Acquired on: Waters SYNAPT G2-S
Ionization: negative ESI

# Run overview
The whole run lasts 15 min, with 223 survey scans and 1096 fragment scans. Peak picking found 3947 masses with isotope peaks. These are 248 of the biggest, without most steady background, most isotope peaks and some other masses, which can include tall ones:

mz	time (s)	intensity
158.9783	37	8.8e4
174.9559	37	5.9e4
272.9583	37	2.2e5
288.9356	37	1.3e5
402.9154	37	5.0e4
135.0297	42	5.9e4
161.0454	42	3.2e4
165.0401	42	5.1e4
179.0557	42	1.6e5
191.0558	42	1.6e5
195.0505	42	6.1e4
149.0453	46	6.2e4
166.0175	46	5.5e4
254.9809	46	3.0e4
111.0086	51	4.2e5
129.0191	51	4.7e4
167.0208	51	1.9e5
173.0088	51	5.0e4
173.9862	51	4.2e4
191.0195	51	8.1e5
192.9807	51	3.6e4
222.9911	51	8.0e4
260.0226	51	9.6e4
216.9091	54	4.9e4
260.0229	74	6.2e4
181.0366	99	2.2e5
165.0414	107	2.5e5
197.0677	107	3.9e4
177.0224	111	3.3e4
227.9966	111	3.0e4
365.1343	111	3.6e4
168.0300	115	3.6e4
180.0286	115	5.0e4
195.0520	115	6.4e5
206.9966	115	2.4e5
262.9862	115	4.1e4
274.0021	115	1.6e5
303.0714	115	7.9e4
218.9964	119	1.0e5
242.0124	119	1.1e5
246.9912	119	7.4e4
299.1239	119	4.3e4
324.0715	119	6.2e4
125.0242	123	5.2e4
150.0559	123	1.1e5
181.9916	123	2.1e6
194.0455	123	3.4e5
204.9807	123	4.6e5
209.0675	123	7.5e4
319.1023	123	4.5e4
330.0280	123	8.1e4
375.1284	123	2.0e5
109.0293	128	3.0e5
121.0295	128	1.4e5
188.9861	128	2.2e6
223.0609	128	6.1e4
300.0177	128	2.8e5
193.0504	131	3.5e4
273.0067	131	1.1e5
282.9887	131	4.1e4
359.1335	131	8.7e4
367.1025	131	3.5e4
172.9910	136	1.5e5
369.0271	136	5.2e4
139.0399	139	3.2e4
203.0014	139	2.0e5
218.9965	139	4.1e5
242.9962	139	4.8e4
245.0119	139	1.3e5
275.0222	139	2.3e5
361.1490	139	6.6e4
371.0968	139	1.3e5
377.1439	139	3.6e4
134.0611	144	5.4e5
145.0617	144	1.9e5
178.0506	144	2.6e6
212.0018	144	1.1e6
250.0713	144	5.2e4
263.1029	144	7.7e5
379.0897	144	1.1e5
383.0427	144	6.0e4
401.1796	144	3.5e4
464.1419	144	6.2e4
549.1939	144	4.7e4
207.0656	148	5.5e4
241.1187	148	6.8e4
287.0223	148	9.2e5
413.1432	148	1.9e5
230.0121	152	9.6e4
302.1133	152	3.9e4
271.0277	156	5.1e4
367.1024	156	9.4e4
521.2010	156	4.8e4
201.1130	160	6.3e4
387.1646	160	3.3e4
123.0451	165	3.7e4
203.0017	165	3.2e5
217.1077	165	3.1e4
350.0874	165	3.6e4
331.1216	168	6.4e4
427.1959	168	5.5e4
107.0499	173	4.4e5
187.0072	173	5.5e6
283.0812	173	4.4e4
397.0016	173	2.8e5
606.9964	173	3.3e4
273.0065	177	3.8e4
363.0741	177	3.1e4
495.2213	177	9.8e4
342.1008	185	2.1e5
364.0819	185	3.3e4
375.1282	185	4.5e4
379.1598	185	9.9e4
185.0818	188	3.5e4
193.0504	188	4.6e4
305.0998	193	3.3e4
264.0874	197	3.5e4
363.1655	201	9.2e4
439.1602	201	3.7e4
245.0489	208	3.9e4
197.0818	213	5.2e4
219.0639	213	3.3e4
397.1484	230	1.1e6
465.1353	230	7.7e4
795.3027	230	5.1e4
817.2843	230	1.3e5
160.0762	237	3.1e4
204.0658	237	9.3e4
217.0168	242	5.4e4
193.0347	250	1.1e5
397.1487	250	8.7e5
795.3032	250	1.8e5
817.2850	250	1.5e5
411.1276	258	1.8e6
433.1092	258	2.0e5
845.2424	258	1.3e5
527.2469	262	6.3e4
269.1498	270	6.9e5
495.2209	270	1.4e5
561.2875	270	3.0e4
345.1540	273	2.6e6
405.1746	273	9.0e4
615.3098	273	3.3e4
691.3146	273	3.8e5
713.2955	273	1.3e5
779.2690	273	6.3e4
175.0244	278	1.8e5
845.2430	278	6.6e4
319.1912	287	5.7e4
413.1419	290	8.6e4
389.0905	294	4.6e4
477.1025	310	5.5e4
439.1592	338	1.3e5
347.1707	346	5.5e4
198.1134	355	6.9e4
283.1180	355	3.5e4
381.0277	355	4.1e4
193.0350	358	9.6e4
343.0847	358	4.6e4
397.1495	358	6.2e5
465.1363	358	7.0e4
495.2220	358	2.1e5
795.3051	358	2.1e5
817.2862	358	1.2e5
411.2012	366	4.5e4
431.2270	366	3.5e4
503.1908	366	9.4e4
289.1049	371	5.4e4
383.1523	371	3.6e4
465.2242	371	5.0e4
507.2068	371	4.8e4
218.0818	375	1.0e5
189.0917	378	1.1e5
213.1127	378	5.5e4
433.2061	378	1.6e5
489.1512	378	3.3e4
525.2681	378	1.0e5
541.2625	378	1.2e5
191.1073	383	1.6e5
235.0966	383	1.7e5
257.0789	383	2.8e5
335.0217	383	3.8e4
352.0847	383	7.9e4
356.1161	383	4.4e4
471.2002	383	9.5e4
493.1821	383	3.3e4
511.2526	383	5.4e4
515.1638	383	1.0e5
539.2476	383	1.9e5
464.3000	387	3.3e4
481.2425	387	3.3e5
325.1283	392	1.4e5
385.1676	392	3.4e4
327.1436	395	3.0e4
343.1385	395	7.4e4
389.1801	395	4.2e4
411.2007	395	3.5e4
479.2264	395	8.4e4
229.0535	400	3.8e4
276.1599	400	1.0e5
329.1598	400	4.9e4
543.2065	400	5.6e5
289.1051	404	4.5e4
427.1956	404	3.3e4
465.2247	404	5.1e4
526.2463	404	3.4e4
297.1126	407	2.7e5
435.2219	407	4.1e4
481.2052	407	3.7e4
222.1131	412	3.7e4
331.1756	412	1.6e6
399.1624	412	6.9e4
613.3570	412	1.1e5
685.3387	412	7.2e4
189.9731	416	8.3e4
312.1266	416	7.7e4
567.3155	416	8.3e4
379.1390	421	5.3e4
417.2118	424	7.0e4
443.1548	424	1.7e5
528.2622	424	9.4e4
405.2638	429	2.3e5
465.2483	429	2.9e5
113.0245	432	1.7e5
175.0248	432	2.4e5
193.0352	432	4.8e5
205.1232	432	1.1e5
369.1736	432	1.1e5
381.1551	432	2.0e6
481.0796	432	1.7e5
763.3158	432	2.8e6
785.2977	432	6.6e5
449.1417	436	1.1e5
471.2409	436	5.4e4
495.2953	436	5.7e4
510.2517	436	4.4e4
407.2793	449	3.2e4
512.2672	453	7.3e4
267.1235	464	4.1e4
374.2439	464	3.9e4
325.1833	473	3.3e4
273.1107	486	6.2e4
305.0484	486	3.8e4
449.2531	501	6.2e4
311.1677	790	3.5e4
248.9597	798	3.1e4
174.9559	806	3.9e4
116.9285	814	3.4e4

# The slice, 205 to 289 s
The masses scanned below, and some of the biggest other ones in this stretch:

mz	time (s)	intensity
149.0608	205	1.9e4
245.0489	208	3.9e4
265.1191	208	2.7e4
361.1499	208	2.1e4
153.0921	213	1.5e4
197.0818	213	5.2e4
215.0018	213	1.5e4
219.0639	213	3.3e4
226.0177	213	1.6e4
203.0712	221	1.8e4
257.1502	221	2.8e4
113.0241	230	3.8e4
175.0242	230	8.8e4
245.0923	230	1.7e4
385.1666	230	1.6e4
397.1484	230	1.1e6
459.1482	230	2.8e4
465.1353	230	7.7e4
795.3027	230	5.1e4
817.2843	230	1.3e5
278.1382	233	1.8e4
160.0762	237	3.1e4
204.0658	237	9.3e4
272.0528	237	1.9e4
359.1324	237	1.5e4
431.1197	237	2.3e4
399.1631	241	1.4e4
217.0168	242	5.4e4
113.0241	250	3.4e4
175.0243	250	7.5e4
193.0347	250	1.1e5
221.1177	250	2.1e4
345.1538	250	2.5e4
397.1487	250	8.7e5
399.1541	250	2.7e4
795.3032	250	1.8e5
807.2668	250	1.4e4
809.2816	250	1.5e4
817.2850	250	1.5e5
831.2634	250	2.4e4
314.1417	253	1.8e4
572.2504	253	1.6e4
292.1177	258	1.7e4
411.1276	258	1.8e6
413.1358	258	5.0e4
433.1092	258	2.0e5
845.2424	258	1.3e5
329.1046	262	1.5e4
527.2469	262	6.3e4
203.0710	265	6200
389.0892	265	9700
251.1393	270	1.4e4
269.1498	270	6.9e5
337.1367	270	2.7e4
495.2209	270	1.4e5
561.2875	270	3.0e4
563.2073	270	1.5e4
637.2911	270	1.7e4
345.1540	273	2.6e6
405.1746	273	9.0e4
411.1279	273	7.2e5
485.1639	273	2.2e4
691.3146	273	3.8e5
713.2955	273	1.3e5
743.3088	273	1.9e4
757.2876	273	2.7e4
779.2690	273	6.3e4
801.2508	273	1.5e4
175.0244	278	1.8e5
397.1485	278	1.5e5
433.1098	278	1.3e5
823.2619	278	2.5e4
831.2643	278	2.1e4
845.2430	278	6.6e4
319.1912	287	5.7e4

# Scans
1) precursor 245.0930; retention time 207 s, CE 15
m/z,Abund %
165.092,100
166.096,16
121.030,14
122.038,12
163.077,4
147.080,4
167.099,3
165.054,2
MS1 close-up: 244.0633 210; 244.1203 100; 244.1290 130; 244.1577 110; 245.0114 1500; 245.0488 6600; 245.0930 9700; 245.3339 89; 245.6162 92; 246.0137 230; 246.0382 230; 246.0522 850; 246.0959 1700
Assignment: The ion is C13H13N2O3-. The spectrum may be mixed.

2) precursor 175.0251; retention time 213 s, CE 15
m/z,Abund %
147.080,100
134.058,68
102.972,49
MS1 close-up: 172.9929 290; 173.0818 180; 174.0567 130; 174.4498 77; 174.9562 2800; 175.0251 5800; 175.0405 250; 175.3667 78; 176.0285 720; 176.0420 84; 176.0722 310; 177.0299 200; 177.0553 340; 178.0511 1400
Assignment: Best ion formula, uncertain: C6H7O6-. Possibly formed in the source. Some main peaks are unassigned, so the spectrum may be mixed.

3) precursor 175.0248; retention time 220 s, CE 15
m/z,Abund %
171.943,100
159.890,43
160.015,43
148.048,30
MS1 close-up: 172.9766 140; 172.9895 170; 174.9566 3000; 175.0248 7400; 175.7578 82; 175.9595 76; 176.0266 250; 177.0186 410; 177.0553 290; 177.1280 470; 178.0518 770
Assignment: Best ion formula, uncertain: C6H7O6-. Some main peaks are unassigned, so the spectrum may be mixed.

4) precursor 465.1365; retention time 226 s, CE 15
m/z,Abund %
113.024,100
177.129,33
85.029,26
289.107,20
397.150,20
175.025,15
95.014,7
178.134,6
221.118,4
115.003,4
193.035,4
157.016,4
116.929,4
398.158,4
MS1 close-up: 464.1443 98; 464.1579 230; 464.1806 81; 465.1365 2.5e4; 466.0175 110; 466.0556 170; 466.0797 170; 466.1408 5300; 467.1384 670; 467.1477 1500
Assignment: Ion C20H26NaO11-, likely [M-H+HCOONa]- of C19H26O9; structure open. Another ion of the same compound would help confirm this. (p = 0.92).
Peak assignments:
  m/z 289.107 C14H18NaO5-
  m/z 221.118 C13H17O3-
  m/z 177.129 C12H17O-
  m/z 175.025 C6H7O6-
  m/z 157.016 C6H5O5-
  m/z 115.003 C4H3O4-
  m/z 113.024 C5H5O3-
  m/z 95.014 C5H3O2-
  m/z 85.029 C4H5O2-

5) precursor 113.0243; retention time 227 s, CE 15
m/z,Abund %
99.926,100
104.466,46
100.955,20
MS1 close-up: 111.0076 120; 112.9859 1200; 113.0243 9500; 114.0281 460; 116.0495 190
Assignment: Best ion formula, uncertain: C5H5O3-. Possibly formed in the source. Some main peaks are unassigned, so the spectrum may be mixed.

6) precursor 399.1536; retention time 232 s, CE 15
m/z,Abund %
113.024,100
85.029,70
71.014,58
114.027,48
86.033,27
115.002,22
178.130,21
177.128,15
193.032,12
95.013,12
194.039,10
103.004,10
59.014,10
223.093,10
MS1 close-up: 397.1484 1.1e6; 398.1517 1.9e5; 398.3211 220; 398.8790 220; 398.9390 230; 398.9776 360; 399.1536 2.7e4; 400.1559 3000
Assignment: No confident formula. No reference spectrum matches.

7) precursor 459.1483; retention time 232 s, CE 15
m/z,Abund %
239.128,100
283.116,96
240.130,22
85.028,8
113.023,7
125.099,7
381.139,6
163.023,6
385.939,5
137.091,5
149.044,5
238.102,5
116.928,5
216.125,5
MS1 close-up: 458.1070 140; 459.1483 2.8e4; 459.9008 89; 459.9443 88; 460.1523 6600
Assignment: Best ion formula, uncertain: C20H27O12-. This scan alone may not settle the call.

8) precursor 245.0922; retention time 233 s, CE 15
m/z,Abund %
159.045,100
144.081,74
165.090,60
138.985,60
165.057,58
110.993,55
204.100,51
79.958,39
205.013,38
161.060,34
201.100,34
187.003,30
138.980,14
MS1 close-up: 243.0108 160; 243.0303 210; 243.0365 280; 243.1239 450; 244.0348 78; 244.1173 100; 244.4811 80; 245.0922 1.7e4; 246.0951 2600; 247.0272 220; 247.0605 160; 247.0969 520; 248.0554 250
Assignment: Best ion formula, uncertain: C13H13N2O3-. This scan alone may not settle the call. Some main peaks are unassigned, so the spectrum may be mixed.

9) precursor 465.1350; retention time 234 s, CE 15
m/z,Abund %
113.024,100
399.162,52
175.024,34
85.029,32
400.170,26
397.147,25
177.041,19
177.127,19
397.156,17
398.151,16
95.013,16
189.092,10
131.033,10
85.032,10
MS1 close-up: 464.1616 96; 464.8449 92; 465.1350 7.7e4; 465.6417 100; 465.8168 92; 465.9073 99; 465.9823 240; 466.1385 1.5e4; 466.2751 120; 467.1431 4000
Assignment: Ion C20H26NaO11-, likely [M-H+HCOONa]- of C19H26O9; structure open. Another ion of the same compound would help confirm this. (p = 0.87).
Peak assignments:
  m/z 189.092 C12H13O2-
  m/z 177.127 C10H18NaO-
  m/z 177.041 C6H9O6-
  m/z 131.033 C3H8NaO4-
  m/z 113.024 C5H5O3-
  m/z 95.013 C5H3O2-
  m/z 85.029 C4H5O2-

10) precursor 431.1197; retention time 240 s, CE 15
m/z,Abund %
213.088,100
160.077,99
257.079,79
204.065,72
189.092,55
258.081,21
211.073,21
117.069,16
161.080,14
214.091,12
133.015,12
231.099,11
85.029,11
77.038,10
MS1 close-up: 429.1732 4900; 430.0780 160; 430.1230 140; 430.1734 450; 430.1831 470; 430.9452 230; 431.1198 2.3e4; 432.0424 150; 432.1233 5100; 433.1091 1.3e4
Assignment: Best ion formula, uncertain: C18H23O12-. The call may need more than this one scan. Some main peaks are unassigned, so the spectrum may be mixed.

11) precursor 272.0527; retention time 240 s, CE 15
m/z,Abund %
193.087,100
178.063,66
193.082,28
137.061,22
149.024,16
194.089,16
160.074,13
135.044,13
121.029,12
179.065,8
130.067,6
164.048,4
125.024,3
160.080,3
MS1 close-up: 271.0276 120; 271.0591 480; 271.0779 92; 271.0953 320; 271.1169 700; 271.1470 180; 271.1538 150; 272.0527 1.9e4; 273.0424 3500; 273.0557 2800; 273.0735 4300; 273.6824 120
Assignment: Ranked ion formulas (unconfirmed): C10H14N3O2S2-, score 0.44. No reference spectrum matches.

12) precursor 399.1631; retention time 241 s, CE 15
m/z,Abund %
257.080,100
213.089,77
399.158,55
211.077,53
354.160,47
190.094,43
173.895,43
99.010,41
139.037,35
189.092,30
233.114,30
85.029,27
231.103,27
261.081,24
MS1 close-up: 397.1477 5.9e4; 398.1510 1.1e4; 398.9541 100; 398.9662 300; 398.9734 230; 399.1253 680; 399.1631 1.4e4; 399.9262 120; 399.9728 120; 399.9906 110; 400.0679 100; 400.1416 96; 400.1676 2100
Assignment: No confident formula. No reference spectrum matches.

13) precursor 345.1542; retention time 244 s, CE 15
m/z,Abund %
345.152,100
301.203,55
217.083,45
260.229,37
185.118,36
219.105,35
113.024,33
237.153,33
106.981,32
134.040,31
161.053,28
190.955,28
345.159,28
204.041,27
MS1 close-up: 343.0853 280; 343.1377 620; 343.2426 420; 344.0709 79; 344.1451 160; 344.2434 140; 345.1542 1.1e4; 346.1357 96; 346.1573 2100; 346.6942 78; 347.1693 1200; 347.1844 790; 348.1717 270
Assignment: Best ion formula, uncertain: C16H25O8-. This scan alone may not settle the call. Some main peaks are unassigned, so the spectrum may be mixed.

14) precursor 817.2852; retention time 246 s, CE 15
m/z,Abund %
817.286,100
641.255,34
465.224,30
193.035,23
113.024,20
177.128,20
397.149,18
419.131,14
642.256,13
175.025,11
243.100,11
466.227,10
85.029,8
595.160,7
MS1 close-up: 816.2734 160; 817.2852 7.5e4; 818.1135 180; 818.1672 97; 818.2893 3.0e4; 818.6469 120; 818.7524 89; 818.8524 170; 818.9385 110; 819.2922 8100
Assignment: Losses from the precursor: C6H8O6 to 641.255. No confident formula. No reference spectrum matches.

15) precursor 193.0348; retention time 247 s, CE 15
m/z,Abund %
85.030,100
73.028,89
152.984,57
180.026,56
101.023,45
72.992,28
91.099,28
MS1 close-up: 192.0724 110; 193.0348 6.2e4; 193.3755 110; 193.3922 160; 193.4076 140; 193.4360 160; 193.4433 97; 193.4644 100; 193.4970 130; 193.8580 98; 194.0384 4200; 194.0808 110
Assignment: Ion C6H9O7-, likely [M-H]- of C6H10O7; structure open. (p = 0.92).
Peak assignments:
  m/z 101.023 C4H5O3- loss of C2H4O4
  m/z 85.030 C4H5O2-
  m/z 73.028 C3H5O2-
  m/z 72.992 C2HO3-
Structure candidates for C6H10O7 [M-H]-, most likely first:
  0.34 Glucuronic acid, O=C(O)C1OC(O)C(O)C(O)C1O
  0.06 2,3,5-trihydroxy-3-(hydroxymethyl)-4-oxopentanoic acid, O=C(O)C(O)C(O)(CO)C(=O)CO
  0.05 3,3,4,4,5-pentahydroxyoxepan-2-one, O=C1OCCC(O)C(O)(O)C1(O)O
  0.55 other

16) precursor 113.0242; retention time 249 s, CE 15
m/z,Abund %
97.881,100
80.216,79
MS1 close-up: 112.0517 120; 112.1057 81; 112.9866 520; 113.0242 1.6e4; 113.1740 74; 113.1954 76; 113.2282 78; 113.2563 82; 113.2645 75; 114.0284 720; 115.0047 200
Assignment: Best ion formula, uncertain: C5H5O3-. Possibly formed in the source. Some main peaks are unassigned, so the spectrum may be mixed.

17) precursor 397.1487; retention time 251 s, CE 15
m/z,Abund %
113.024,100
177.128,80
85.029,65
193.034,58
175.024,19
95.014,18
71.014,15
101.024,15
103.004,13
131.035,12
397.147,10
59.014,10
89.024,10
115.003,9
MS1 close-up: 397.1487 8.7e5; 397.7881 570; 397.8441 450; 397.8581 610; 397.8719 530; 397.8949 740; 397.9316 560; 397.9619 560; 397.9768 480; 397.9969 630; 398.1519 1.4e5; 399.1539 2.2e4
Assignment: Ion C19H25O9-, likely [M-H]- of C19H26O9; structure open. (p = 0.99).
Peak assignments:
  m/z 397.147 C19H25O9- (precursor)
  m/z 193.034 C6H9O7-
  m/z 177.128 C12H17O-
  m/z 175.024 C6H7O6-
  m/z 131.035 C5H7O4-
  m/z 115.003 C4H3O4-
  m/z 113.024 C5H5O3-
  m/z 103.004 C3H3O4-
  m/z 101.024 C4H5O3-
  m/z 95.014 C5H3O2-
  m/z 89.024 C3H5O3-
  m/z 85.029 C4H5O2-
  m/z 71.014 C3H3O2-
  m/z 59.014 C2H3O2-
Structure candidates for C19H26O9 [M-H]-, most likely first:
  0.06 COc1ccc(CC(OC2OC(C(=O)O)C(O)C(O)C2O)C(=O)C(C)C)cc1
  0.05 CC(C(=O)OC1OC(C(=O)O)C(O)C(O)C1O)c1ccc(C(O)C(C)C)cc1 (in silico)
  0.89 other

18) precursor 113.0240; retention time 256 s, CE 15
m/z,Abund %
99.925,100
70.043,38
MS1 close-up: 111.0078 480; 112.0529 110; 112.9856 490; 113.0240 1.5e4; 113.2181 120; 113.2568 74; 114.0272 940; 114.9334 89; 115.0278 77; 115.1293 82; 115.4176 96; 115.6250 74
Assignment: Best ion formula, uncertain: C5H5O3-. Possibly formed in the source. Some main peaks are unassigned, so the spectrum may be mixed.

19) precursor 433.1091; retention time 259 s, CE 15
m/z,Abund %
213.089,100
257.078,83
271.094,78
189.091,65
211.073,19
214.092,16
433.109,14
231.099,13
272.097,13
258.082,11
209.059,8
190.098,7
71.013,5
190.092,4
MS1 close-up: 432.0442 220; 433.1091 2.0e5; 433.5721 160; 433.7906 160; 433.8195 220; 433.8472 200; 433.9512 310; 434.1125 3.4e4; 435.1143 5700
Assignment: Ion C19H22NaO10-, likely [M+Na-2H]- of C19H24O10; structure open. Another ion of the same compound would help confirm this. (p = 0.91).
Peak assignments:
  m/z 433.109 C19H22NaO10- (precursor)
  m/z 271.094 C14H16NaO4-
  m/z 257.078 C13H14NaO4-
  m/z 231.099 C12H16NaO3-
  m/z 213.089 C12H14NaO2-
  m/z 211.073 C12H12NaO2-
  m/z 209.059 C12H10NaO2-
  m/z 71.013 C3H3O2-

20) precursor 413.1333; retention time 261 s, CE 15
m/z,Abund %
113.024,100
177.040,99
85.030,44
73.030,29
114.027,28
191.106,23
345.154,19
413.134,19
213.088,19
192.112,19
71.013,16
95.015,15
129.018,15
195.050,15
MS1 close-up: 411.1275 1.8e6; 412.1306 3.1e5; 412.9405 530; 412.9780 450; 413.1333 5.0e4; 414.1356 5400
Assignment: No confident formula. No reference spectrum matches.

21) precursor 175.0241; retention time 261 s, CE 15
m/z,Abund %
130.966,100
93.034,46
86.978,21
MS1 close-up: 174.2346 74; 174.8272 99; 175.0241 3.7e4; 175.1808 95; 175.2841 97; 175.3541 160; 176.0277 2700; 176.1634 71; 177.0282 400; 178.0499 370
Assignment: Best ion formula, uncertain: C6H7O6-. Another ion of the same compound would help confirm this. Some main peaks are unassigned, so the spectrum may be mixed.

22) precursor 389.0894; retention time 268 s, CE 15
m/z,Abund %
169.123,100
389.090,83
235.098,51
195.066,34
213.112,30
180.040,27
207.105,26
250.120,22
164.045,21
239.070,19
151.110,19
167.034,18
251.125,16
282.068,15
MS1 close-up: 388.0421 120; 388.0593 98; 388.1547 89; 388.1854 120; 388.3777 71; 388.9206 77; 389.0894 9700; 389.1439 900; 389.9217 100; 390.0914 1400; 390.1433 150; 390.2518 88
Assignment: No confident formula. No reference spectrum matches.

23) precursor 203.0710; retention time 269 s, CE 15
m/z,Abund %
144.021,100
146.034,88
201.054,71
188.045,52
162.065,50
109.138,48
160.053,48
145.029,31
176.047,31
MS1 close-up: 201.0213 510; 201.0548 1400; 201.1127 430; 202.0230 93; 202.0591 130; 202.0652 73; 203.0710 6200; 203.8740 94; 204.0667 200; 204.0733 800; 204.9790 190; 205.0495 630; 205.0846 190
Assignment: Best ion formula, uncertain: C12H11O3-.

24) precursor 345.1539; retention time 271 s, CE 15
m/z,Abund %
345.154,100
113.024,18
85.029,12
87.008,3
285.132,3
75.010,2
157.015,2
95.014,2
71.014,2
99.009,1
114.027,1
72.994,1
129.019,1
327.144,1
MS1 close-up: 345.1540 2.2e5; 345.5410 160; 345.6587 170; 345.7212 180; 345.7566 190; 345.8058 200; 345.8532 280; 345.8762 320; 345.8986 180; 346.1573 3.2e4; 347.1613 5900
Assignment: The ion is C16H25O8-. (p = 1.00).
Peak assignments:
  m/z 345.154 C16H25O8- (precursor)
  m/z 327.144 C16H23O7- loss of H2O
  m/z 285.132 C14H21O6- loss of C2H4O2
  m/z 157.015 C6H5O5-
  m/z 129.019 C5H5O4-
  m/z 113.024 C5H5O3-
  m/z 99.009 C4H3O3-
  m/z 95.014 C5H3O2-
  m/z 87.008 C3H3O3-
  m/z 85.029 C4H5O2-
  m/z 75.010 C2H3O3-
  m/z 72.994 C2HO3-
  m/z 71.014 C3H3O2-

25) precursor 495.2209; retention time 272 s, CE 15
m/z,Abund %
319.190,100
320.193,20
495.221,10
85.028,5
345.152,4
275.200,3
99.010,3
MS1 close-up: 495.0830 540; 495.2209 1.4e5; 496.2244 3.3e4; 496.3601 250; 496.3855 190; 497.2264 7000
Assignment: Ion C25H35O10-, likely [M-H]- of C25H36O10; structure open. (p = 0.87).
Peak assignments:
  m/z 495.221 C25H35O10- (precursor)
  m/z 319.190 C19H27O4-
  m/z 85.028 C4H5O2-

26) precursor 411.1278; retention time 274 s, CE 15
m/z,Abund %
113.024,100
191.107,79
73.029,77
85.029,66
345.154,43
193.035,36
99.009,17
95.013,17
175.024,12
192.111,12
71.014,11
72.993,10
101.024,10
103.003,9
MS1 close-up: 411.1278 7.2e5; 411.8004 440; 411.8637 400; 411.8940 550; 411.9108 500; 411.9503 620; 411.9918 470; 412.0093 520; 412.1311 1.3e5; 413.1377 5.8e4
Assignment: Ion C19H23O10-, likely [M-H]- of C19H24O10; structure open. (p = 0.98).
Peak assignments:
  m/z 193.035 C6H9O7-
  m/z 191.107 C12H15O2-
  m/z 175.024 C6H7O6-
  m/z 113.024 C5H5O3-
  m/z 103.003 C3H3O4-
  m/z 101.024 C4H5O3-
  m/z 99.009 C4H3O3-
  m/z 95.013 C5H3O2-
  m/z 85.029 C4H5O2-
  m/z 73.029 C3H5O2-
  m/z 72.993 C2HO3-
  m/z 71.014 C3H3O2-
Structure candidates for C19H24O10 [M-H]-, most likely first:
  0.19 CC(Cc1ccc(C(C)C(=O)OC2OC(C(=O)O)C(O)C(O)C2O)cc1)C(=O)O
  0.81 other

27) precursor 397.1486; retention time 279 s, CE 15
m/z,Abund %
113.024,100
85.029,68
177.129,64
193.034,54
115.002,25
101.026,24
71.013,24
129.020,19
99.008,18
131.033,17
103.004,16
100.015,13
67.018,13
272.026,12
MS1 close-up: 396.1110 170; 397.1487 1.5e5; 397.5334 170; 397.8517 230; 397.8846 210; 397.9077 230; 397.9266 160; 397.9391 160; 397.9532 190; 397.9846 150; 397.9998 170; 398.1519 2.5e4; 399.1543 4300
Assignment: Ion C19H25O9-, likely [M-H]- of C19H26O9; structure open. (p = 0.95).
Peak assignments:
  m/z 193.034 C6H9O7-
  m/z 177.129 C12H17O-
  m/z 129.020 C5H5O4-
  m/z 113.024 C5H5O3-
  m/z 103.004 C3H3O4-
  m/z 101.026 C4H5O3-
  m/z 99.008 C4H3O3-
  m/z 85.029 C4H5O2-
  m/z 71.013 C3H3O2-
  m/z 67.018 C4H3O-
Structure candidates for C19H26O9 [M-H]-, most likely first:
  0.06 COc1ccc(CC(OC2OC(C(=O)O)C(O)C(O)C2O)C(=O)C(C)C)cc1
  0.05 CC(C(=O)OC1OC(C(=O)O)C(O)C(O)C1O)c1ccc(C(O)C(C)C)cc1 (in silico)
  0.89 other

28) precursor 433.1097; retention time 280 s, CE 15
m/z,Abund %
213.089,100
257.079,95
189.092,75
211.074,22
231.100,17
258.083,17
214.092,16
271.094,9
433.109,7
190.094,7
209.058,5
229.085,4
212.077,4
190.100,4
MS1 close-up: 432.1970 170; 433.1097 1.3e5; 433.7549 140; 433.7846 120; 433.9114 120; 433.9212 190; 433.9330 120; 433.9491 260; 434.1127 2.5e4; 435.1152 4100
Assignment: Ion C19H22NaO10-, likely [M+Na-2H]- of C19H24O10; structure open. Another ion of the same compound would help confirm this. (p = 0.89).
Peak assignments:
  m/z 433.109 C19H22NaO10- (precursor)
  m/z 271.094 C14H16NaO4-
  m/z 257.079 C13H14NaO4-
  m/z 231.100 C12H16NaO3-
  m/z 229.085 C12H14NaO3-
  m/z 213.089 C12H14NaO2-
  m/z 211.074 C12H12NaO2-
  m/z 209.058 C12H10NaO2-
  m/z 189.092 C12H13O2-

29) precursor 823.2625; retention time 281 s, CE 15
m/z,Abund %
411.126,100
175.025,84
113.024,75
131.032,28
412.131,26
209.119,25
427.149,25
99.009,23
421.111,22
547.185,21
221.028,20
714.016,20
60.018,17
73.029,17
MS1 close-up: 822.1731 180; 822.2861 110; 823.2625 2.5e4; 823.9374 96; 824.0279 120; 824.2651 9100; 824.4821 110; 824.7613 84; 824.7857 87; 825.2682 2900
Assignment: Appears at about the same time as scan 28, and the two masses fit one molecule, C19H24O10, as [M+Na-2H]- there and [2M-H]- here. So this ion is probably C38H47O20-.
Peak assignments:
  m/z 411.126 C26H19O5-
  m/z 209.119 C12H17O3-
  m/z 175.025 C6H7O6-
  m/z 113.024 C5H5O3-
  m/z 99.009 C4H3O3-
  m/z 73.029 C3H5O2-

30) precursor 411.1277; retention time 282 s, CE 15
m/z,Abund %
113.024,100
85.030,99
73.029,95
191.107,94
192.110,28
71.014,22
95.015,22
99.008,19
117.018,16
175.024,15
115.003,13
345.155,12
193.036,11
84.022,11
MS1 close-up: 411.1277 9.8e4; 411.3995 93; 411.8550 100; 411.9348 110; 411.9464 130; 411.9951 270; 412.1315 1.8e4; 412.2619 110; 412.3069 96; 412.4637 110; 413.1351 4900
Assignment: Elutes with scan 28, and the two masses fit one molecule, C19H24O10, as [M+Na-2H]- there and [M-H]- here. That would make the ion C19H23O10-.
Peak assignments:
  m/z 193.036 C6H9O7-
  m/z 191.107 C12H15O2-
  m/z 175.024 C6H7O6-
  m/z 117.018 C4H5O4-
  m/z 115.003 C4H3O4-
  m/z 113.024 C5H5O3-
  m/z 99.008 C4H3O3-
  m/z 95.015 C5H3O2-
  m/z 85.030 C4H5O2-
  m/z 73.029 C3H5O2-
  m/z 71.014 C3H3O2-
Structure candidates for C19H24O10 [M-H]-, most likely first:
  0.19 CC(Cc1ccc(C(C)C(=O)OC2OC(C(=O)O)C(O)C(O)C2O)cc1)C(=O)O
  0.81 other

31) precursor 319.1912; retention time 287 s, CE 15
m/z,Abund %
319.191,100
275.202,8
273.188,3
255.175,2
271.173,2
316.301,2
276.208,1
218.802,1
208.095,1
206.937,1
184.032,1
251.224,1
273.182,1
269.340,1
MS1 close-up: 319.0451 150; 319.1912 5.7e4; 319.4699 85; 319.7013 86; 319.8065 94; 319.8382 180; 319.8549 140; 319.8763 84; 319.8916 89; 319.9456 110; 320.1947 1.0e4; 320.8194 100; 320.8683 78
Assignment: The ion is C19H27O4-. (p = 0.93).
Peak assignments:
  m/z 319.191 C19H27O4- (precursor)
  m/z 275.202 C18H27O2- loss of CO2
  m/z 273.188 C18H25O2- loss of CH2O2
  m/z 271.173 C18H23O2- loss of CH4O2
  m/z 255.175 C18H23O- loss of CH2O2 + H2O

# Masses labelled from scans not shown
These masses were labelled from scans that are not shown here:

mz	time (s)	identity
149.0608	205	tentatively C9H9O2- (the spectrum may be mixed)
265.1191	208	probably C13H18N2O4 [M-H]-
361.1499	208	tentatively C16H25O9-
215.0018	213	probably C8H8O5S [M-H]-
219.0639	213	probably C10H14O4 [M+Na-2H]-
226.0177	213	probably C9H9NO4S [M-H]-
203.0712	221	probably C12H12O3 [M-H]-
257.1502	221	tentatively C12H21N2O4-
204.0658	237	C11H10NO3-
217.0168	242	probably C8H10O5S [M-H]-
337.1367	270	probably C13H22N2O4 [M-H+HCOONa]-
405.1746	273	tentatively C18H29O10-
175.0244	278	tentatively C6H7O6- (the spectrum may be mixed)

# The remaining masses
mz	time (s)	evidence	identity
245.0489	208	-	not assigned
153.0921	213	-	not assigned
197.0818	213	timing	probably [M-H]- of the molecule that gives 219.0639 (C10H14O4)
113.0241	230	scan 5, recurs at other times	tentatively C5H5O3- (the spectrum may be mixed) (perhaps background, or a peak's tail)
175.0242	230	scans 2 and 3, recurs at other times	tentatively C6H7O6- (the spectrum may be mixed) (perhaps background, or a peak's tail)
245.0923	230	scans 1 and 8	probably C13H13N2O3- (the spectrum may be mixed)
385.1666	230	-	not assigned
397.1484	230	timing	probably [M-H]- of the molecule that gives 465.1353 (C19H26O9)
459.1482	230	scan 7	tentatively C20H27O12-
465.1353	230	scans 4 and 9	probably C19H26O9 [M-H+HCOONa]-
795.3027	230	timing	probably [2M-H]- of the molecule that gives 465.1353 (C19H26O9)
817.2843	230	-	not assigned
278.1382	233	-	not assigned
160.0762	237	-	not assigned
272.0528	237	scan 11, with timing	probably [M-H+HCOONa]- of the molecule that gives 204.0658 (C11H11NO3)
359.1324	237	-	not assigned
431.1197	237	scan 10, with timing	tentatively C18H23O12- (the spectrum may be mixed), though it may just be [2M+Na-2H]- of the molecule that gives 204.0658 (C11H11NO3)
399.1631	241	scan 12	not assigned
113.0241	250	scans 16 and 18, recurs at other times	tentatively C5H5O3- (the spectrum may be mixed) (perhaps background, or a peak's tail)
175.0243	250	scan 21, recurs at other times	tentatively C6H7O6- (the spectrum may be mixed) (perhaps background, or a peak's tail)
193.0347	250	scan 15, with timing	C6H9O7-, probably an in-source fragment of the molecule that gives 397.1487 (C19H26O9)
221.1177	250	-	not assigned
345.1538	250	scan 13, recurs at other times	tentatively C16H25O8- (the spectrum may be mixed) (perhaps background, or a peak's tail)
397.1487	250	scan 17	probably C19H26O9 [M-H]-
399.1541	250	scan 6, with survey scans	probably an isotope peak of 397.1487
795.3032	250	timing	probably [2M-H]- of the molecule that gives 397.1487 (C19H26O9)
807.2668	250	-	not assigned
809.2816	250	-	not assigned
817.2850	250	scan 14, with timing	probably [2M+Na-2H]- of the molecule that gives 397.1487 (C19H26O9)
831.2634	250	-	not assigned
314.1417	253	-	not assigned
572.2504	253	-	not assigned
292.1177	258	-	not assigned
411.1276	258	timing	probably [M-H]- of the molecule that gives 433.1092 (C19H24O10)
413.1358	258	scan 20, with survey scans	probably an isotope peak of 411.1276
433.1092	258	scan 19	probably C19H24O10 [M+Na-2H]-
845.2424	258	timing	probably [2M+Na-2H]- of the molecule that gives 433.1092 (C19H24O10)
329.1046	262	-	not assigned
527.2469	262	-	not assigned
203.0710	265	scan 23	tentatively C12H11O3-
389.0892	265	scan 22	not assigned
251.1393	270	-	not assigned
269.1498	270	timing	probably [M-H]- of the molecule that gives 337.1367 (C13H22N2O4)
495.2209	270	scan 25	probably C25H36O10 [M-H]-
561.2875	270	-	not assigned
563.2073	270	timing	probably [M-H+HCOONa]- of the molecule that gives 495.2209 (C25H36O10)
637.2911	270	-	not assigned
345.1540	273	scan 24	C16H25O8-, which with 691.3146 and 713.2955 fits [M-H]- of C16H26O8
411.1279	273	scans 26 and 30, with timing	probably [M-H]- of the molecule that gives 433.1098 (C19H24O10)
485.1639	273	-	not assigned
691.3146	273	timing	probably [2M-H]- of the molecule that gives 345.1540 (C16H26O8)
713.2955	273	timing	probably [2M+Na-2H]- of the molecule that gives 345.1540 (C16H26O8)
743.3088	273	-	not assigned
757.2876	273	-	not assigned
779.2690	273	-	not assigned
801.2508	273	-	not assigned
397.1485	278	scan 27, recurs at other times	probably C19H26O9 [M-H]- (perhaps background, or a peak's tail)
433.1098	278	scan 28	probably C19H24O10 [M+Na-2H]-
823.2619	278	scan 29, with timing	probably [2M-H]- of the molecule that gives 433.1098 (C19H24O10)
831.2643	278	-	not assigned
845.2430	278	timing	probably [2M+Na-2H]- of the molecule that gives 433.1098 (C19H24O10)
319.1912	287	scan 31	C19H27O4-

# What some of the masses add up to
- At 213 s, 2 masses probably come from one molecule, C10H14O4: 219.0639 [M+Na-2H]- and 197.0818 [M-H]-.
- At 230 s, 3 masses probably come from one molecule, C19H26O9: 465.1353 [M-H+HCOONa]-, 397.1484 [M-H]- and 795.3027 [2M-H]-.
- At 237 s, 2 masses probably come from one molecule, C11H11NO3: 204.0658 [M-H]- and 272.0528 [M-H+HCOONa]-.
- At 250 s, 4 masses probably come from one molecule, C19H26O9: 397.1487 [M-H]-, 795.3032 [2M-H]-, 817.2850 [2M+Na-2H]- and 193.0347 fragment.
- At 258 s, 3 masses probably come from one molecule, C19H24O10: 433.1092 [M+Na-2H]-, 411.1276 [M-H]- and 845.2424 [2M+Na-2H]-.
- At 270 s, 2 masses probably come from one molecule, C25H36O10: 495.2209 [M-H]- and 563.2073 [M-H+HCOONa]-.
- At 270 s, 2 masses probably come from one molecule, C13H22N2O4: 337.1367 [M-H+HCOONa]- and 269.1498 [M-H]-.
- At 273 s, 3 masses probably come from one molecule, C16H26O8: 345.1540 [M-H]-, 691.3146 [2M-H]- and 713.2955 [2M+Na-2H]-.
- At 278 s, 4 masses probably come from one molecule, C19H24O10: 433.1098 [M+Na-2H]-, 411.1279 [M-H]-, 823.2619 [2M-H]- and 845.2430 [2M+Na-2H]-.